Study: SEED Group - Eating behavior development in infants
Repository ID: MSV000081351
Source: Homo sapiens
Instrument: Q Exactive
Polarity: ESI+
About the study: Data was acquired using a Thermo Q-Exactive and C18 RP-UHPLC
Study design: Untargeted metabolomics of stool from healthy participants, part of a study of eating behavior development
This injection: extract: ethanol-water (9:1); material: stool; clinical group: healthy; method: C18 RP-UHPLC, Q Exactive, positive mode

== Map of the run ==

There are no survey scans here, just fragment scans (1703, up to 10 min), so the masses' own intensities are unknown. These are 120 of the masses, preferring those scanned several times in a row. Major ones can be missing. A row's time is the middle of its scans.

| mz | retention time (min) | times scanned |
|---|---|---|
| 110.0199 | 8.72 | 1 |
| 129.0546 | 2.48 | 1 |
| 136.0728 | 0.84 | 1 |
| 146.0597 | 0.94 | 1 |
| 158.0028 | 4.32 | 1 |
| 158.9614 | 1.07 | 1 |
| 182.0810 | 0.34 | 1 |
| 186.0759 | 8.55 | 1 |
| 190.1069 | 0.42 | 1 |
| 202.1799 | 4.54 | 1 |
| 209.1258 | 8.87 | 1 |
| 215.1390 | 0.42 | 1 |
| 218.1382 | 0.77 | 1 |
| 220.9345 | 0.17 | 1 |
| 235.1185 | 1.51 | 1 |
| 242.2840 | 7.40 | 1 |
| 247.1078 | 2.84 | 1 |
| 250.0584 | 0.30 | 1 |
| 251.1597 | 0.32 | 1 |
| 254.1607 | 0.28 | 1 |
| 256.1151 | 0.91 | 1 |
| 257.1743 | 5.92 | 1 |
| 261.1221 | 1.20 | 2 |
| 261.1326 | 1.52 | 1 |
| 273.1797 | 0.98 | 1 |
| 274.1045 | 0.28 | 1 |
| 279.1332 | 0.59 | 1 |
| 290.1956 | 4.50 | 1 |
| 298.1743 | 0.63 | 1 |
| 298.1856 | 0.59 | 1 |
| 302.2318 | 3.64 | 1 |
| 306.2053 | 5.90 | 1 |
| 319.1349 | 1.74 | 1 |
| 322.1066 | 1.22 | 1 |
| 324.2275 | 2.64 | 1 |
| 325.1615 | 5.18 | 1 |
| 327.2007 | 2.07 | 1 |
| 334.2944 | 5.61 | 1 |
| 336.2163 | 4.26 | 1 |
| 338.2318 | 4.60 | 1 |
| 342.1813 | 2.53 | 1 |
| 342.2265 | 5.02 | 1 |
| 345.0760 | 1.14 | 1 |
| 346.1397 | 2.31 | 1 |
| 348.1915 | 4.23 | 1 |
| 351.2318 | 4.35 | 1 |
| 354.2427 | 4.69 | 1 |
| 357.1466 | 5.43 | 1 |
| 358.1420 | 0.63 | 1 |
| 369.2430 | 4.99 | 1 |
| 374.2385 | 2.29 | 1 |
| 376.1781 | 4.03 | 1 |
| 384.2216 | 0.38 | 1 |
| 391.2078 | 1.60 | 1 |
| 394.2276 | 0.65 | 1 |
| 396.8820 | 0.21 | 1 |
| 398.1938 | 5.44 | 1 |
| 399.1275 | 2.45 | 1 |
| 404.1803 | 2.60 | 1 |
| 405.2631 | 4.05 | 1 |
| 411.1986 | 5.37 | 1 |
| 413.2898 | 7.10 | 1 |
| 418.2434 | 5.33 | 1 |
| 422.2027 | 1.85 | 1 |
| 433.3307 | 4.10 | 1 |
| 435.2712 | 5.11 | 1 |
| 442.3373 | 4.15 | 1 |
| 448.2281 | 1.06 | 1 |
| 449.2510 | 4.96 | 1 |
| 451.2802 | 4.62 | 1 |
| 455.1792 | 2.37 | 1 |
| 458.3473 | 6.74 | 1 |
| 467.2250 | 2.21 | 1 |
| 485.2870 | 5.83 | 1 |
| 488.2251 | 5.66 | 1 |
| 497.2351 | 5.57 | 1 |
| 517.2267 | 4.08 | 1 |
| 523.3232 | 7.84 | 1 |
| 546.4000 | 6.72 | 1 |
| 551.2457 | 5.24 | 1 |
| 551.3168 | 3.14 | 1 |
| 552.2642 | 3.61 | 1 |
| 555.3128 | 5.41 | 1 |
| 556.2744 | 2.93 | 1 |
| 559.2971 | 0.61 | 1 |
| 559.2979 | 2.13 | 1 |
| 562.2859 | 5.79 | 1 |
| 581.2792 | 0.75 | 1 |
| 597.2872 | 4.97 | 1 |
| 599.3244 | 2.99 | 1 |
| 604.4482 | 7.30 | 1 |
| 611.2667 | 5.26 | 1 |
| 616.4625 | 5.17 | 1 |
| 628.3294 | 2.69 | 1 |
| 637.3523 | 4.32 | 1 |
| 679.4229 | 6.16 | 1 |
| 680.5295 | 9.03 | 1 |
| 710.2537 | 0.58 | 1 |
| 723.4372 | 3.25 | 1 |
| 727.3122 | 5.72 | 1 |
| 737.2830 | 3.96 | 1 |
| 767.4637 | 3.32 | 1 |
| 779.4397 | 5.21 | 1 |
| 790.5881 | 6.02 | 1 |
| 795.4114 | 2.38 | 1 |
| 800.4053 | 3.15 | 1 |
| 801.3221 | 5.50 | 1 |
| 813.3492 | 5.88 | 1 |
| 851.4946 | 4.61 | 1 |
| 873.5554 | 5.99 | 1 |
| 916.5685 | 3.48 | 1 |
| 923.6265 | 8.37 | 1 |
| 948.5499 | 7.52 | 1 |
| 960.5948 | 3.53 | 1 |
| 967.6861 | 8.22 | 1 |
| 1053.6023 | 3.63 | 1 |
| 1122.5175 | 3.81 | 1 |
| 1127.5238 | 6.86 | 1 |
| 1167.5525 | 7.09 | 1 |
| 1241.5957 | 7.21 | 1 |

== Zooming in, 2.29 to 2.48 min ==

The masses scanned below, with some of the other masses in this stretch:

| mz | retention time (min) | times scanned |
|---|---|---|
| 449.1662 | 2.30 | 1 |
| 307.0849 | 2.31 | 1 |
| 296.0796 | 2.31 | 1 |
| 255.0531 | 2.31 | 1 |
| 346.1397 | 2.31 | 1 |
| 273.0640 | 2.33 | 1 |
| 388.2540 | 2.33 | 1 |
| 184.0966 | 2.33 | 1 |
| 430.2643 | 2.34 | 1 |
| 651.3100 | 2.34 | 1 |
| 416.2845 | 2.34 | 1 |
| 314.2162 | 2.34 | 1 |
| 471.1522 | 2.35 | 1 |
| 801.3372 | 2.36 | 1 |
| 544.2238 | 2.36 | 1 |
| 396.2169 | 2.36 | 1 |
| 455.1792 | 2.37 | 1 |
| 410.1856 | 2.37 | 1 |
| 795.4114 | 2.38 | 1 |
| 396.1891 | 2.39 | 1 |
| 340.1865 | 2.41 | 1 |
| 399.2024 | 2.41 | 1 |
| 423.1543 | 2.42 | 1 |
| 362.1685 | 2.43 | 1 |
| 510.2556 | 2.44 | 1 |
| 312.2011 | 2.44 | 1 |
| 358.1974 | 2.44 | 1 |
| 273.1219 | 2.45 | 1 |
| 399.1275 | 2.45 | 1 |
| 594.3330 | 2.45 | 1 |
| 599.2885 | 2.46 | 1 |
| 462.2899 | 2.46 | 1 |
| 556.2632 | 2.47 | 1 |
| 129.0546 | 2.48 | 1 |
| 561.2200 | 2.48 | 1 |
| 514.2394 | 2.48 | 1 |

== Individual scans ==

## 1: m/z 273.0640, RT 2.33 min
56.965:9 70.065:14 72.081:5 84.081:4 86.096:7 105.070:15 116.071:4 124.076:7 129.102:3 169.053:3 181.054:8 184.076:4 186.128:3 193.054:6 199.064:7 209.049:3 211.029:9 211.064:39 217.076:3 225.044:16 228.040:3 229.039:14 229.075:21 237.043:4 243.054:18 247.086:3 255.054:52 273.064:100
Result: Neutral losses: H2O to 255.054, CH2O to 243.054, CO2 to 229.075, C2H2O3 to 199.064. Low-mass fragments fit 129.102 C6H13N2O+, 124.076 C7H10NO+, 116.071 C5H10NO2+, 105.070 C8H9+, 86.096 C5H12N+, 84.081 C5H10N+, 72.081 C4H10N+, 70.065 C4H8N+.

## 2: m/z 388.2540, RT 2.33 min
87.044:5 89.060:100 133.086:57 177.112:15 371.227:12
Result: C16H34O9, seen as [M+NH4]+; assigned to Octaethylene glycol, OCCOCCOCCOCCOCCOCCOCCOCCO. Class: Organooxygen compounds.
Candidates for C16H34O9 [M+NH4]+, with the chance of each: Octaethylene glycol, OCCOCCOCCOCCOCCOCCOCCOCCO 90% | none of these 10%
Annotated peaks: 87.044 = C4H7O2+ | 89.060 = C4H9O2+ (piece *CCOCCO) | 177.112 = C8H17O4+ (piece *CCOCCOCCOCCO) | 371.227 = C16H35O9+ (loss of NH3)

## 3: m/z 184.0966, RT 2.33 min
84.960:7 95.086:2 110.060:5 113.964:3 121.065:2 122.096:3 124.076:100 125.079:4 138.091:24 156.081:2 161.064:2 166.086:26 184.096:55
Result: Ion C9H14NO3+, likely [M+H]+ of C9H13NO3; structure open.
Candidates for C9H13NO3 [M+H]+, with the chance of each: CC1(C)OC(=O)C2C(=O)NCCC21 7% | O=C(O)CC12CCCN1C(=O)CC2 (in silico) 4% | none of these 89%
Annotated peaks: 110.060 = C6H8NO+ (loss of C3H6O2) | 124.076 = C7H10NO+ (loss of C2H4O2) | 138.091 = C8H12NO+ (loss of CH2O2) | 166.086 = C9H12NO2+ (loss of H2O) | 184.096 = precursor

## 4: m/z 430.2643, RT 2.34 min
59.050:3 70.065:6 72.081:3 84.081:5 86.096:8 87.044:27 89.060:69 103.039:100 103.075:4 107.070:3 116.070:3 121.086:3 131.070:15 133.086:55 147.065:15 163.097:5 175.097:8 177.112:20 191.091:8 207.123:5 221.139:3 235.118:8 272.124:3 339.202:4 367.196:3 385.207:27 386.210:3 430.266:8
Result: Ion C18H40NO10+, likely [M+NH4]+ of C18H36O10; structure open.
Candidates for C18H36O10 [M+NH4]+, with the chance of each: CCOC(=O)COCCOCCOCCOCCOCCOCCOCCO 35% | COC(=O)CCOCCOCCOCCOCCOCCOCCOCCO 13% | none of these 52%
Annotated peaks: 87.044 = C4H7O2+ | 89.060 = C4H9O2+ | 103.039 = C4H7O3+ | 103.075 = C5H11O2+ | 131.070 = C6H11O3+ | 147.065 = C6H11O4+ | 163.097 = C7H15O4+ | 175.097 = C8H15O4+ | 177.112 = C8H17O4+ | 191.091 = C8H15O5+ | 207.123 = C9H19O5+ | 235.118 = C10H19O6+ | 339.202 = C15H31O8+ (loss of C3H9NO2) | 385.207 = C16H33O10+ (loss of C2H7N) | 430.266 = precursor

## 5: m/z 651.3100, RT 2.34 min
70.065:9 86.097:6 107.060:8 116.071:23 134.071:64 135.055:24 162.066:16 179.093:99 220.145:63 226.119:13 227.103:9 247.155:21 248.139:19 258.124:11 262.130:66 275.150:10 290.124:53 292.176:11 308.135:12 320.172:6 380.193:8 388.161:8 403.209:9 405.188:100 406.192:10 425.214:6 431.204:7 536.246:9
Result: Low-mass fragments fit 134.071 C7H8N3+, 116.071 C5H10NO2+, 107.060 C6H7N2+, 86.097 C5H12N+, 70.065 C4H8N+.

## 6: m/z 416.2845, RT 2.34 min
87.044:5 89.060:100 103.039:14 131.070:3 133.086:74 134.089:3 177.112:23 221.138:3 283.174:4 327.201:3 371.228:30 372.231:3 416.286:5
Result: Ion C18H42NO9+, likely [M+NH4]+ of C18H38O9; structure open. Class: Organooxygen compounds.
Candidates for C18H38O9 [M+NH4]+, with the chance of each: 3,6,9,12,15,18,21,24-octaoxahexacosan-1-ol, CCOCCOCCOCCOCCOCCOCCOCCOCCO 41% | none of these 59%
Annotated peaks: 87.044 = C4H7O2+ | 89.060 = C4H9O2+ | 103.039 = C4H7O3+ | 177.112 = C8H17O4+ | 371.228 = C16H35O9+ (loss of C2H7N) | 416.286 = precursor

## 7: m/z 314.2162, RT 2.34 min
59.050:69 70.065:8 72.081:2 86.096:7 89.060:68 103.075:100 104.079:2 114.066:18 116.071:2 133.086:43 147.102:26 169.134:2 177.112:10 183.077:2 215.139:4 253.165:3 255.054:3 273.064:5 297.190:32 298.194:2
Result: [M+NH4]+ of C13H28O7, probably hexaethylene glycol monomethyl ether, COCCOCCOCCOCCOCCOCCO. Class: Organooxygen compounds.
Candidates for C13H28O7 [M+NH4]+, with the chance of each: hexaethylene glycol monomethyl ether, COCCOCCOCCOCCOCCOCCO 78% | none of these 22%
Annotated peaks: 59.050 = C3H7O+ | 89.060 = C4H9O2+ | 103.075 = C5H11O2+ (piece *CCOCCOC) | 147.102 = C7H15O3+ (piece *CCOCCOCCOC) | 297.190 = C13H29O7+ (loss of NH3)

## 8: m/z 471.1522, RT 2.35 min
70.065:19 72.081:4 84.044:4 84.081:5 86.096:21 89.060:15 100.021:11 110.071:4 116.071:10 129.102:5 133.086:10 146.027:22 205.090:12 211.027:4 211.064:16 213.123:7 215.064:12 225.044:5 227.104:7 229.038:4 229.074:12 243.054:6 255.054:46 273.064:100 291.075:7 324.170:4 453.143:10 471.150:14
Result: Low-mass fragments fit 116.071 C5H10NO2+, 89.060 C4H9O2+, 86.096 C5H12N+, 84.081 C5H10N+, 70.065 C4H8N+.

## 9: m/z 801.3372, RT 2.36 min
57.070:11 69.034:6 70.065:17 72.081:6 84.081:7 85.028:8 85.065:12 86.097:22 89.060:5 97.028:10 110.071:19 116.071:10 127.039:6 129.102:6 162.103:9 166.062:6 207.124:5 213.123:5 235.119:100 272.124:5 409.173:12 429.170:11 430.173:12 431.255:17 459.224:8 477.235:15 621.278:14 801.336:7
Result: Low-mass fragments fit 162.103 C9H12N3+, 129.102 C6H13N2O+, 127.039 C6H7O3+, 116.071 C5H10NO2+, 110.071 C5H8N3+, 97.028 C5H5O2+, 89.060 C4H9O2+, 86.097 C5H12N+, 85.065 C5H9O+, 85.028 C4H5O2+, 84.081 C5H10N+, 72.081 C4H10N+, 70.065 C4H8N+, 69.034 C4H5O+, 57.070 C4H9+.

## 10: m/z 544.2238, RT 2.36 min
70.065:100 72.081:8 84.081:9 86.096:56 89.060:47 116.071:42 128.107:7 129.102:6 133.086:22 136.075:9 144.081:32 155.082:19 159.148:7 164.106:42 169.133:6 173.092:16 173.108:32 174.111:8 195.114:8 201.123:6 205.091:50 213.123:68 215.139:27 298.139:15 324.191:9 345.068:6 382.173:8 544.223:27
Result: Low-mass fragments fit 173.108 C11H13N2+, 173.092 C7H13N2O3+, 169.133 C9H17N2O+, 155.082 C7H11N2O2+, 144.081 C10H10N+, 136.075 C8H10NO+, 129.102 C6H13N2O+, 128.107 C7H14NO+, 116.071 C5H10NO2+, 89.060 C4H9O2+, 86.096 C5H12N+, 84.081 C5H10N+, 72.081 C4H10N+, 70.065 C4H8N+.

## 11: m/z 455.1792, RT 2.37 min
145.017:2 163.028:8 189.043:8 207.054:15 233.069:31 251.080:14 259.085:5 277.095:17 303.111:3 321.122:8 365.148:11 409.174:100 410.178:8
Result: Reads as metal adduct ion.

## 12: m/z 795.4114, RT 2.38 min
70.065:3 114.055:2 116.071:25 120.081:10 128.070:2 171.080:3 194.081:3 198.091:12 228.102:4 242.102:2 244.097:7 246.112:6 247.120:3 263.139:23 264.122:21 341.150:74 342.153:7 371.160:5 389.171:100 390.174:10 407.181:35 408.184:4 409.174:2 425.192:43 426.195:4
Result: Low-mass fragments fit 120.081 C8H10N+, 116.071 C5H10NO2+.

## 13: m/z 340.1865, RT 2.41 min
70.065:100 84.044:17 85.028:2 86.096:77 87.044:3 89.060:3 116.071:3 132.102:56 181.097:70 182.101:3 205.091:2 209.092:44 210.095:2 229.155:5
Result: Tentatively CCC(C)C(NC(=O)C1CCC(=O)N1)C(=O)N1CCCC1C(=O)O or a related isomer (C16H25N3O5, [M+H]+).
Candidates for C16H25N3O5 [M+H]+, with the chance of each: CCC(C)C(NC(=O)C1CCC(=O)N1)C(=O)N1CCCC1C(=O)O 6% | CC(C)CC(NC(=O)C1CCCN1C(=O)C1CCC(=O)N1)C(=O)O (in silico) 3% | CCC(C)C(NC(=O)C1CCCN1C(=O)C1CCC(=O)N1)C(=O)O (in silico) 3% | none of these 88%
Annotated peaks: 70.065 = C4H8N+ | 84.044 = C4H6NO+ | 86.096 = C5H12N+ | 132.102 = C6H14NO2+ | 181.097 = C9H13N2O2+ (loss of C7H13NO3) | 209.092 = C10H13N2O3+ (loss of C6H13NO2) | 229.155 = C11H21N2O3+ (loss of C5H5NO2)

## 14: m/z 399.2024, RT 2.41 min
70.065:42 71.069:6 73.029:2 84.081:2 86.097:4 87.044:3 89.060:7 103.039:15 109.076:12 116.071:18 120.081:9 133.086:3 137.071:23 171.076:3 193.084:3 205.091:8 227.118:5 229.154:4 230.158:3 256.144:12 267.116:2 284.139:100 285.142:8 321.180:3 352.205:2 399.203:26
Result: Ion C21H27N4O4+, likely [M+H]+ of C21H26N4O4; structure open.
Candidates for C21H26N4O4 [M+H]+, with the chance of each: O=C(NC(Cc1c[nH]c2ccccc12)C(=O)N1CCCC1C(=O)O)C1CCCN1 33% | none of these 67%
Annotated peaks: 70.065 = C4H8N+ | 86.097 = C5H12N+ | 103.039 = C4H7O3+ | 109.076 = C6H9N2+ | 116.071 = C5H10NO2+ | 120.081 = C8H10N+ | 137.071 = C7H9N2O+ | 227.118 = C14H15N2O+ (loss of C7H12N2O3) | 229.154 = C11H21N2O3+ (loss of C10H6N2O) | 256.144 = C15H18N3O+ (loss of C6H9NO3) | 284.139 = C16H18N3O2+ (loss of C5H9NO2) | 399.203 = precursor

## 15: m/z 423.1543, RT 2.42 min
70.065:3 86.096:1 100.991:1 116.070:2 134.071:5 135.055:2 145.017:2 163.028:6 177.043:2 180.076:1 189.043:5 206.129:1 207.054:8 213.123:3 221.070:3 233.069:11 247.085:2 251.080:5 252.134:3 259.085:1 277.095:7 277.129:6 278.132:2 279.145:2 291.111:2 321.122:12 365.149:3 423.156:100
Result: Reads as metal adduct ion.

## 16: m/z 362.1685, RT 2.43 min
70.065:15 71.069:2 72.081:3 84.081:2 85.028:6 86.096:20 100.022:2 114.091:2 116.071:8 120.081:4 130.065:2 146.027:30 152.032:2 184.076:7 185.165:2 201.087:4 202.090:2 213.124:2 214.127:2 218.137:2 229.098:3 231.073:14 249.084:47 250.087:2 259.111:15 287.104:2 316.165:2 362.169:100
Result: Comes out with scan 13, and the two masses fit one molecule, C16H25N3O5, as [M+H]+ there and [M+Na]+ here. The ion is then C16H25N3NaO5+.
Annotated peaks: 70.065 = C4H8N+ | 72.081 = C4H10N+ | 85.028 = C4H5O2+ | 86.096 = C5H12N+ | 116.071 = C5H10NO2+ | 120.081 = C8H10N+ | 130.065 = C9H8N+ | 184.076 = C12H10NO+ | 185.165 = C10H21N2O+ (loss of C6H4NNaO4) | 201.087 = C8H13N2O4+ (loss of C8H12NNaO) | 213.124 = C10H17N2O3+ (loss of C6H8NNaO2) | 229.098 = C13H13N2O2+ | 231.073 = C10H12N2NaO3+ (loss of C6H13NO2) | 249.084 = C10H14N2NaO4+ (loss of C6H11NO) | 362.169 = precursor

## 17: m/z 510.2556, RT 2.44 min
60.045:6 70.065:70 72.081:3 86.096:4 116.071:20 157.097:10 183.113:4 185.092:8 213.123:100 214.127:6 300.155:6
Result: Ion formula probably C23H36N5O8+.
Annotated peaks: 60.045 = C2H6NO+ | 70.065 = C4H8N+ | 116.071 = C5H10NO2+ | 157.097 = C7H13N2O2+ | 185.092 = C8H13N2O3+ | 213.123 = C10H17N2O3+ | 300.155 = C13H22N3O5+

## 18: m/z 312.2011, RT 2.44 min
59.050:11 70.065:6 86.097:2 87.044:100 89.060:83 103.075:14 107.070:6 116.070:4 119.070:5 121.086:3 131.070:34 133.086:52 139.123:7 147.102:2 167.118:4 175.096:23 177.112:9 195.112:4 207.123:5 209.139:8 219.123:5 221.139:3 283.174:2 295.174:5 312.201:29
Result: Ion C13H30NO7+, likely [M+NH4]+ of C13H26O7; structure open.
Candidates for C13H26O7 [M+NH4]+, with the chance of each: COCCOCCOCCOCCOCCC(=O)OC 29% | OCCOCCOCCOCCOCCOCC1CO1 4% | COCCOCCOCCOCCOCCOCC=O 4% | none of these 63%
Annotated peaks: 59.050 = C3H7O+ | 87.044 = C4H7O2+ | 89.060 = C4H9O2+ | 103.075 = C5H11O2+ | 107.070 = C4H11O3+ | 119.070 = C5H11O3+ (loss of C8H19NO4) | 131.070 = C6H11O3+ | 177.112 = C8H17O4+ (loss of C5H13NO3) | 207.123 = C9H19O5+ (loss of C4H11NO2) | 209.139 = C9H21O5+ (loss of C4H9NO2) | 219.123 = C10H19O5+ | 295.174 = C13H27O7+ (loss of NH3) | 312.201 = precursor

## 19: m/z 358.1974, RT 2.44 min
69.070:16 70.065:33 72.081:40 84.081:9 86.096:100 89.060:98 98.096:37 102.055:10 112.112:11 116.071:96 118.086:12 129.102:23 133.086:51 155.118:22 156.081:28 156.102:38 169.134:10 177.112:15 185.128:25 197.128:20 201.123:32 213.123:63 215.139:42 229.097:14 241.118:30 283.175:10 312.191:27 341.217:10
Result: Ion C16H28N3O6+, likely [M+H]+ of C16H27N3O6; structure open. Class: Carboxylic acids and derivatives.
Annotated peaks: 69.070 = C5H9+ | 70.065 = C4H8N+ | 72.081 = C4H10N+ | 84.081 = C5H10N+ | 86.096 = C5H12N+ | 89.060 = C4H9O2+ | 98.096 = C6H12N+ | 102.055 = C4H8NO2+ | 112.112 = C7H14N+ | 116.071 = C5H10NO2+ | 118.086 = C5H12NO2+ | 129.102 = C6H13N2O+ | 155.118 = C8H15N2O+ | 156.081 = C11H10N+ | 156.102 = C8H14NO2+ | 169.134 = C9H17N2O+ (loss of C7H11NO5) | 177.112 = C8H17O4+ (loss of C8H11N3O2) | 185.128 = C9H17N2O2+ (loss of C7H11NO4) | 197.128 = C10H17N2O2+ (loss of C6H11NO4) | 201.123 = C9H17N2O3+ (loss of C7H11NO3) | 213.123 = C10H17N2O3+ (loss of C6H11NO3) | 215.139 = C10H19N2O3+ (loss of C6H9NO3) | 229.097 = C13H13N2O2+ | 241.118 = C11H17N2O4+ (loss of C5H11NO2) | 312.191 = C15H26N3O4+ (loss of CH2O2)

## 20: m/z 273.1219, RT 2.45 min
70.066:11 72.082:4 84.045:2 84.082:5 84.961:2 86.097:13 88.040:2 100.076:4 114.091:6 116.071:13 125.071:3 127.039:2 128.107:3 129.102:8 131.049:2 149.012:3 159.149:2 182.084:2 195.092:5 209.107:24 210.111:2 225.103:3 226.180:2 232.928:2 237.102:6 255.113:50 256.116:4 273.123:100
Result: Ion formula probably C15H17N2O3+. A better scan would help confirm this.
Annotated peaks: 100.076 = C5H10NO+ (loss of C10H7NO2) | 114.091 = C6H12NO+ (loss of C9H5NO2) | 116.071 = C5H10NO2+ (loss of C10H7NO) | 125.071 = C6H9N2O+ (loss of C9H8O2) | 127.039 = C6H7O3+ (loss of C9H10N2) | 195.092 = C13H11N2+ (loss of C2H6O3) | 209.107 = C14H13N2+ (loss of CH2O2 + H2O) | 225.103 = C14H13N2O+ (loss of CH4O2) | 237.102 = C15H13N2O+ (loss of 2 H2O) | 255.113 = C15H15N2O2+ (loss of H2O) | 273.123 = precursor

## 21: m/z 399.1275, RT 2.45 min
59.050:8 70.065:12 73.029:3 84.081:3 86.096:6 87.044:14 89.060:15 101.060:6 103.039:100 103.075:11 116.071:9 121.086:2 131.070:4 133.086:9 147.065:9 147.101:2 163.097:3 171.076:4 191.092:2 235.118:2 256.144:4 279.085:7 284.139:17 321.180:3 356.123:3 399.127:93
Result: Probably not a sample metabolite as such: magnesium adduct ion, MgC18H21N3O6+.

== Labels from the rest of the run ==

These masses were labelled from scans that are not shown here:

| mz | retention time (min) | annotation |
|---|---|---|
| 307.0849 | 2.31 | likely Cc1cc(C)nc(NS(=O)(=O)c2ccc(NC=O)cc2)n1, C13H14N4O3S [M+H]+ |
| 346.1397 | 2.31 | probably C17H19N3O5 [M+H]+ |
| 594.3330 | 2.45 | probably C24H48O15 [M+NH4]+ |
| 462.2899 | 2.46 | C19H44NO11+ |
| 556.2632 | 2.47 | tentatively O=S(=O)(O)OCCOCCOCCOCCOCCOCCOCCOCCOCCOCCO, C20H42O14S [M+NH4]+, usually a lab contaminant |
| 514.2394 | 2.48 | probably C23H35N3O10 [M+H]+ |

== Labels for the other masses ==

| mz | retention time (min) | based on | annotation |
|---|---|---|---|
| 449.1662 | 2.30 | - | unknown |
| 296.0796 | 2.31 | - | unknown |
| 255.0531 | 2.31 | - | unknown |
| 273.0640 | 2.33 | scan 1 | unknown |
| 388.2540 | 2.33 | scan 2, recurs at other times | Octaethylene glycol, C16H34O9 [M+NH4]+, usually a lab contaminant (perhaps background, or a peak's tail) |
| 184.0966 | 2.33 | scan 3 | probably C9H13NO3 [M+H]+ |
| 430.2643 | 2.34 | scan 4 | probably C18H36O10 [M+NH4]+ |
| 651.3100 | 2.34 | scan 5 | unknown |
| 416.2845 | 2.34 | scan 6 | probably C18H38O9 [M+NH4]+ |
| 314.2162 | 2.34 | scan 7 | likely hexaethylene glycol monomethyl ether, C13H28O7 [M+NH4]+, usually a lab contaminant |
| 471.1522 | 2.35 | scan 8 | unknown |
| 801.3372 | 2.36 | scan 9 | unknown |
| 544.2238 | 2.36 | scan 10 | unknown |
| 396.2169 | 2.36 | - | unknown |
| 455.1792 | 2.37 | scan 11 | probably a metal adduct ion |
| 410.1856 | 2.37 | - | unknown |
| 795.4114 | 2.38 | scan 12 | unknown |
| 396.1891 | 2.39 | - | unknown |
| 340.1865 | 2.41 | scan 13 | tentatively CCC(C)C(NC(=O)C1CCC(=O)N1)C(=O)N1CCCC1C(=O)O or an isomer, C16H25N3O5 [M+H]+ |
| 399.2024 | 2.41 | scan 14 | probably C21H26N4O4 [M+H]+ |
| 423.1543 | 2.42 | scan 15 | probably a metal adduct ion |
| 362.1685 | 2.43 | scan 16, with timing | probably [M+Na]+ of the molecule that gives 340.1865 (tentatively CCC(C)C(NC(=O)C1CCC(=O)N1)C(=O)N1CCCC1C(=O)O or an isomer) |
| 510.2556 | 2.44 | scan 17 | tentatively C23H36N5O8+ |
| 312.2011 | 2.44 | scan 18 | probably C13H26O7 [M+NH4]+ |
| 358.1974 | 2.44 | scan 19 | probably C16H27N3O6 [M+H]+ |
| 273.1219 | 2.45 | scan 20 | tentatively C15H17N2O3+ |
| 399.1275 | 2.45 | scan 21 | probably a magnesium adduct ion |
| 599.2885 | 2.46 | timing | probably [M+Na]+ of the molecule that gives 594.3330 (C24H48O15) |
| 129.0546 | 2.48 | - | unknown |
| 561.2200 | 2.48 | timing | probably [M+Na]+ of the molecule that gives 556.2632 (tentatively O=S(=O)(O)OCCOCCOCCOCCOCCOCCOCCOCCOCCOCCO), usually a lab contaminant |

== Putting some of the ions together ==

- At 2.41 min, 2 masses probably come from one molecule, tentatively CCC(C)C(NC(=O)C1CCC(=O)N1)C(=O)N1CCCC1C(=O)O or an isomer (C16H25N3O5): 340.1865 [M+H]+ and 362.1685 [M+Na]+.
- At 2.45 min, 2 masses probably come from one molecule, C24H48O15: 594.3330 [M+NH4]+ and 599.2885 [M+Na]+.
- At 2.47 min, 2 masses probably come from one molecule, tentatively O=S(=O)(O)OCCOCCOCCOCCOCCOCCOCCOCCOCCOCCO (C20H42O14S), usually a lab contaminant: 556.2632 [M+NH4]+ and 561.2200 [M+Na]+.